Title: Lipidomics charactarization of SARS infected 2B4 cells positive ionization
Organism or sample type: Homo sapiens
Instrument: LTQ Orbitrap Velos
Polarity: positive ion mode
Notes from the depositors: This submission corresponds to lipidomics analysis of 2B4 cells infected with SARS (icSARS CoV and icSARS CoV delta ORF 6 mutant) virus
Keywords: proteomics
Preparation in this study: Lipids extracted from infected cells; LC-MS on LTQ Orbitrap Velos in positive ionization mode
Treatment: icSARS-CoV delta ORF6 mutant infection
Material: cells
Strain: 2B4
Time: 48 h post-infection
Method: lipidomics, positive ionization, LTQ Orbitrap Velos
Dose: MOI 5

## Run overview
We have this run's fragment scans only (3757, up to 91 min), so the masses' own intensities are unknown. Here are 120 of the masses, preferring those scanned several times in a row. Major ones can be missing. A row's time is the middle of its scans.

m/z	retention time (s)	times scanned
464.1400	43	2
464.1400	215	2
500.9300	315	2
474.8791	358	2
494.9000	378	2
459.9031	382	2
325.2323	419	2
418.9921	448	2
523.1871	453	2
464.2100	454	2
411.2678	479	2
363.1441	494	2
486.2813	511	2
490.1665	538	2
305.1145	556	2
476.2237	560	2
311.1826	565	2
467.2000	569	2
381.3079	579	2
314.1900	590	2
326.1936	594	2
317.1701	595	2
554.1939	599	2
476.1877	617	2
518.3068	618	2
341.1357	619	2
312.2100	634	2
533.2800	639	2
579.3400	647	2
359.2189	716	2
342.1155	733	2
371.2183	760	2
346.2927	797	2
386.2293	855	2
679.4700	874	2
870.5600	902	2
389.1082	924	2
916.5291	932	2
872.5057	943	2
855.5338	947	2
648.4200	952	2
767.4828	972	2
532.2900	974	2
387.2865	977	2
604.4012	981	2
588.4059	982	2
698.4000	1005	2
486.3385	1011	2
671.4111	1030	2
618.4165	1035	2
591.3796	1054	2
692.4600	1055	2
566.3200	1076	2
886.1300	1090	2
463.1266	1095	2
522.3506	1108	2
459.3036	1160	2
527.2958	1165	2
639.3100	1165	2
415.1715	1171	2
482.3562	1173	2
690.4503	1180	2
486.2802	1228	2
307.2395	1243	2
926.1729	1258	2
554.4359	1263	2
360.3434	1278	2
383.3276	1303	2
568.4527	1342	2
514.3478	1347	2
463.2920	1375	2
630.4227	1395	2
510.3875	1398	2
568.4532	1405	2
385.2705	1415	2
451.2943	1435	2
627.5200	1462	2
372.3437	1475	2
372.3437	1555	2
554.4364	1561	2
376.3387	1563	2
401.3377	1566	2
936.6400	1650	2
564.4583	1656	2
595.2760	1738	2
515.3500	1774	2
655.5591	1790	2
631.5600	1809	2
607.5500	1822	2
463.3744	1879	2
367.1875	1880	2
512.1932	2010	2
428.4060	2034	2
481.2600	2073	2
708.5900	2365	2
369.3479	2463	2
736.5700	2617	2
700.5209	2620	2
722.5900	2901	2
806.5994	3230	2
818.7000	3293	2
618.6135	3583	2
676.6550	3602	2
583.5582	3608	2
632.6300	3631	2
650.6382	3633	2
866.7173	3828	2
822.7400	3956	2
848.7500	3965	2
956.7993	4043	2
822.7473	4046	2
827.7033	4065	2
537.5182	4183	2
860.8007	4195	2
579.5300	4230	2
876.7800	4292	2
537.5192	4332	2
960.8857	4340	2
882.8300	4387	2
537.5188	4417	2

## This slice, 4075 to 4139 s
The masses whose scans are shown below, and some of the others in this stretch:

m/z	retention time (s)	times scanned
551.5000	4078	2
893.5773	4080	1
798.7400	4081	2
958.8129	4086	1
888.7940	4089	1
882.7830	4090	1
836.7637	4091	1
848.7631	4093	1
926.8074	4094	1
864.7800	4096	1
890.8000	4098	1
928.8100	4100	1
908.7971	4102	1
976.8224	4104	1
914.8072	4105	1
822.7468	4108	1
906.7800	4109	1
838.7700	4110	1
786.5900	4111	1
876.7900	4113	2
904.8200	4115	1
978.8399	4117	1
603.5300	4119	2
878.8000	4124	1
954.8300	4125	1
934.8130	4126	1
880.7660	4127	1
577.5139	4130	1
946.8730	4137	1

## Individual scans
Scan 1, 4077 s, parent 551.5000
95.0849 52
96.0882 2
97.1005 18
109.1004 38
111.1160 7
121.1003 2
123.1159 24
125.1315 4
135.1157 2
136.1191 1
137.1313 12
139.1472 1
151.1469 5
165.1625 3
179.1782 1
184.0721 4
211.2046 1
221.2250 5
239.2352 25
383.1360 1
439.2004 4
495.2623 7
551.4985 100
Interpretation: Ion formula C35H67O4+; adduct and structure open. Confidence 1.00.
Peak formulas, by exact mass:
  m/z 551.4985 C35H67O4+ precursor
  m/z 239.2352 C16H31O+
  m/z 221.2250 C16H29+
  m/z 165.1625 C12H21+
  m/z 151.1469 C11H19+
  m/z 137.1313 C10H17+
  m/z 125.1315 C9H17+
  m/z 123.1159 C9H15+
  m/z 111.1160 C8H15+
  m/z 109.1004 C8H13+
  m/z 97.1005 C7H13+
  m/z 95.0849 C7H11+

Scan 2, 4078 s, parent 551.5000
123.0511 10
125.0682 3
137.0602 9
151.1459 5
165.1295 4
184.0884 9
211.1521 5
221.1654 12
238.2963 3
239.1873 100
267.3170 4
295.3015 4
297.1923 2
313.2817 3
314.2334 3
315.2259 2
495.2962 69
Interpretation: Ion formula C35H67O4+; adduct and structure open. A better scan would help confirm this.

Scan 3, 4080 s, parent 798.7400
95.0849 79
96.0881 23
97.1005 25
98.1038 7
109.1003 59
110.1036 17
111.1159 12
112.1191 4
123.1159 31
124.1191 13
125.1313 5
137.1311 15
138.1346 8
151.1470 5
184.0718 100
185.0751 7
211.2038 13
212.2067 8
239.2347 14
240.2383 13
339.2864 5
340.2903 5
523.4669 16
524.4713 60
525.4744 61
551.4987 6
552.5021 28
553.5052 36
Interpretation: Low-mass fragments fit 137.1311 C10H17+, 123.1159 C9H15+, 111.1159 C8H15+, 109.1003 C8H13+, 97.1005 C7H13+, 95.0849 C7H11+.

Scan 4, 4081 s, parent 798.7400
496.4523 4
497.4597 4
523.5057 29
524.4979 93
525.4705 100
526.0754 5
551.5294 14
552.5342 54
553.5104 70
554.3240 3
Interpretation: Best ion formula, uncertain: C49H98NO6+. The selected precursor is its M+2 isotope peak. Confidence 0.53.

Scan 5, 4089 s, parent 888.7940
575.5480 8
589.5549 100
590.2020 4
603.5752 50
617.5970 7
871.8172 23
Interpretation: Best ion formula, uncertain: C56H106NO6+. A better scan would help confirm this.

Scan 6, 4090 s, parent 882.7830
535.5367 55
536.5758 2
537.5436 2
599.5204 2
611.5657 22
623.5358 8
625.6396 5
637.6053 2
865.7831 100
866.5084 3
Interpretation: Best ion formula, uncertain: C57H104NO5+. A better scan would help confirm this. Confidence 0.76.
Peak formulas, by exact mass:
  m/z 865.7831 C57H103NO4+•
  m/z 623.5358 C42H71O3+

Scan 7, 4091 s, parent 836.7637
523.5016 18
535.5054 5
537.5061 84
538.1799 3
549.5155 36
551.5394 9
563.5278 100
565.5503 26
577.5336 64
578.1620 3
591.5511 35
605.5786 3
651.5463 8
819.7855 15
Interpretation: Best ion formula, uncertain: C52H102NO6+. A better scan would help confirm this.

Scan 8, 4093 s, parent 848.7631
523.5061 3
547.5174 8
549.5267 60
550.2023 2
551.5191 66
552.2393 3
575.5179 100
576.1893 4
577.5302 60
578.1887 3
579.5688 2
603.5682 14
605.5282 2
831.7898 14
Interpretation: Ion formula C53H102NO6+; adduct and structure open. A better scan would help confirm this.

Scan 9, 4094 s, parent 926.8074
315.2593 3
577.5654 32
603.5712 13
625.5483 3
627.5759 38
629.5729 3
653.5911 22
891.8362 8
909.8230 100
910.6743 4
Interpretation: Best ion formula, uncertain: C59H108NO6+. Confidence 0.70.
Peak formulas, by exact mass:
  m/z 603.5712 C43H73N+•
  m/z 577.5654 C42H73+

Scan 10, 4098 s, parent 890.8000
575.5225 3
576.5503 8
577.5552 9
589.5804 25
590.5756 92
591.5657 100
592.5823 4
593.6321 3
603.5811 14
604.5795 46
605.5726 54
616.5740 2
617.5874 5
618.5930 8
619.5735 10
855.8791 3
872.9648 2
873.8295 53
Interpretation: Best ion formula, uncertain: C56H106NO6+. The selected precursor is its M+2 isotope peak.

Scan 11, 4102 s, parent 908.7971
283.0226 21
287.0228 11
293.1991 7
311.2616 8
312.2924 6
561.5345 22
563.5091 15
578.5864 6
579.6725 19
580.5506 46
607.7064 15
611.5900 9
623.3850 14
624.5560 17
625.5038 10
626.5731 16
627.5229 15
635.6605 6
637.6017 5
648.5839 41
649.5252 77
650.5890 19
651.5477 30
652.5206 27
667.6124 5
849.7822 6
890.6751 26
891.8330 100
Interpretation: Best ion formula, uncertain: C59H106NO5+. A better scan would help confirm this.

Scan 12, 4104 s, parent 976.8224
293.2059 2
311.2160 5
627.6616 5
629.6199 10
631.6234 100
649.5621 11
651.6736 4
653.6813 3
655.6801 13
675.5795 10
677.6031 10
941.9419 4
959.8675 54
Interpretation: Best ion formula, uncertain: C63H110NO6+. A better scan would help confirm this. Confidence 0.78.
Peak formulas, by exact mass:
  m/z 677.6031 C43H81O5+
  m/z 629.6199 C43H81O2+

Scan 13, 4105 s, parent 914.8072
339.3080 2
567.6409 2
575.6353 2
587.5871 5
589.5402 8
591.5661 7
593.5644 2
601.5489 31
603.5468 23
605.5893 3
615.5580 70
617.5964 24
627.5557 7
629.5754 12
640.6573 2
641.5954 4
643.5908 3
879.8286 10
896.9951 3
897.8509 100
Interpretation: Best ion formula, uncertain: C58H108NO6+.

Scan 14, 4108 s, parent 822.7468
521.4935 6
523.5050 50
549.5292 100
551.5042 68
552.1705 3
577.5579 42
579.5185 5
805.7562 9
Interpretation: Ion formula C51H100NO6+; adduct and structure open. A better scan would help confirm this.

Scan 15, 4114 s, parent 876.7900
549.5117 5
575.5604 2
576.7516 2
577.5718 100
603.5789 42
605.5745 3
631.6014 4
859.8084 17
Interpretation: Best ion formula, uncertain: C55H104NO6+. The selected precursor is its M+2 isotope peak. Confidence 0.51.

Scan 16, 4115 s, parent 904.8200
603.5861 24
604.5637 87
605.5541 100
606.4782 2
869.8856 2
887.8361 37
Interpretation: Best ion formula, uncertain: C57H108NO6+. The selected precursor is its M+2 isotope peak.

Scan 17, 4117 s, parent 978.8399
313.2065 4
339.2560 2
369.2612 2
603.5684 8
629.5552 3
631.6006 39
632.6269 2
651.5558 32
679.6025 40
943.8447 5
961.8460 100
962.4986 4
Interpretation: Best ion formula, uncertain: C63H112NO6+. Confidence 0.86.
Peak formulas, by exact mass:
  m/z 651.5558 C43H73NO3+•
  m/z 631.6006 C45H77N+•

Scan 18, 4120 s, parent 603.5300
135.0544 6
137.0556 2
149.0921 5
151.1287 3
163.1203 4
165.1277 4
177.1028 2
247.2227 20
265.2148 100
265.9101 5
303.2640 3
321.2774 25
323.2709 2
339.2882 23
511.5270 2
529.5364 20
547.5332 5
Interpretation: Best ion formula, uncertain: C39H71O4+. Confidence 0.80.
Peak formulas, by exact mass:
  m/z 339.2882 C21H39O3+
  m/z 321.2774 C21H37O2+
  m/z 265.2148 C17H29O2+

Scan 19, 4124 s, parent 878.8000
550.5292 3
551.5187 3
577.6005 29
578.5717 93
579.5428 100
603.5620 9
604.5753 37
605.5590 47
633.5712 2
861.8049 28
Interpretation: Best ion formula, uncertain: C55H106NO6+. The selected precursor is its M+2 isotope peak.

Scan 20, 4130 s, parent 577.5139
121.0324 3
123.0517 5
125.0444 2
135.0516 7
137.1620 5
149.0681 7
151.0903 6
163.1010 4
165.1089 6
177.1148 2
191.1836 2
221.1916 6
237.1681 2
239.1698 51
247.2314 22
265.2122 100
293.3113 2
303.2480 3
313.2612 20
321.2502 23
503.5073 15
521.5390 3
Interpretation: Ion formula C37H69O4+; adduct and structure open. A better scan would help confirm this.

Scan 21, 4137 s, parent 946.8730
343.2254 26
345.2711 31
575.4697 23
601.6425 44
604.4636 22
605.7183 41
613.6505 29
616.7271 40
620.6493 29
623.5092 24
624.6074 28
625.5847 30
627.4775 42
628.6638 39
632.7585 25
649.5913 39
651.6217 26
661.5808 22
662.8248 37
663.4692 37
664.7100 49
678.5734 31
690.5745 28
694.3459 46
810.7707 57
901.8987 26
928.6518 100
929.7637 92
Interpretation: Best ion formula, uncertain: C60H116NO6+.

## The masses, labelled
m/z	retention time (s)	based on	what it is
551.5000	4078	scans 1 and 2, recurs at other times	C35H67O4+ (perhaps background, or a peak's tail)
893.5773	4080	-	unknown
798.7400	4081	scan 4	perhaps an isotope peak of C49H98NO6+
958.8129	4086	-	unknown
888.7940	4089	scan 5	tentatively C56H106NO6+
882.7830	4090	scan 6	tentatively C57H104NO5+
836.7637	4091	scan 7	tentatively C52H102NO6+
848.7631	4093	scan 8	probably C53H102NO6+
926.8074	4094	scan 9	tentatively C59H108NO6+
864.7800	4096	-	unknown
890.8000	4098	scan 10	perhaps an isotope peak of C56H106NO6+
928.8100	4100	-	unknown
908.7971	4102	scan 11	tentatively C59H106NO5+
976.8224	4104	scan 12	tentatively C63H110NO6+
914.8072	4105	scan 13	tentatively C58H108NO6+
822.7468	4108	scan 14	probably C51H100NO6+
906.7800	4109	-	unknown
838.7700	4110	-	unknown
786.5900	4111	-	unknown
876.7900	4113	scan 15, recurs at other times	perhaps an isotope peak of C55H104NO6+ (perhaps background, or a peak's tail)
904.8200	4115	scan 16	perhaps an isotope peak of C57H108NO6+
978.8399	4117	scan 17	tentatively C63H112NO6+
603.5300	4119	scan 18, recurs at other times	tentatively C39H71O4+ (perhaps background, or a peak's tail)
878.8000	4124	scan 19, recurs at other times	perhaps an isotope peak of C55H106NO6+ (perhaps background, or a peak's tail)
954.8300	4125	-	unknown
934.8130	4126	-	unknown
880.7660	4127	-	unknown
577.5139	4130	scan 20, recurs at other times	probably C37H69O4+ (perhaps background, or a peak's tail)
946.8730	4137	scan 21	tentatively C60H116NO6+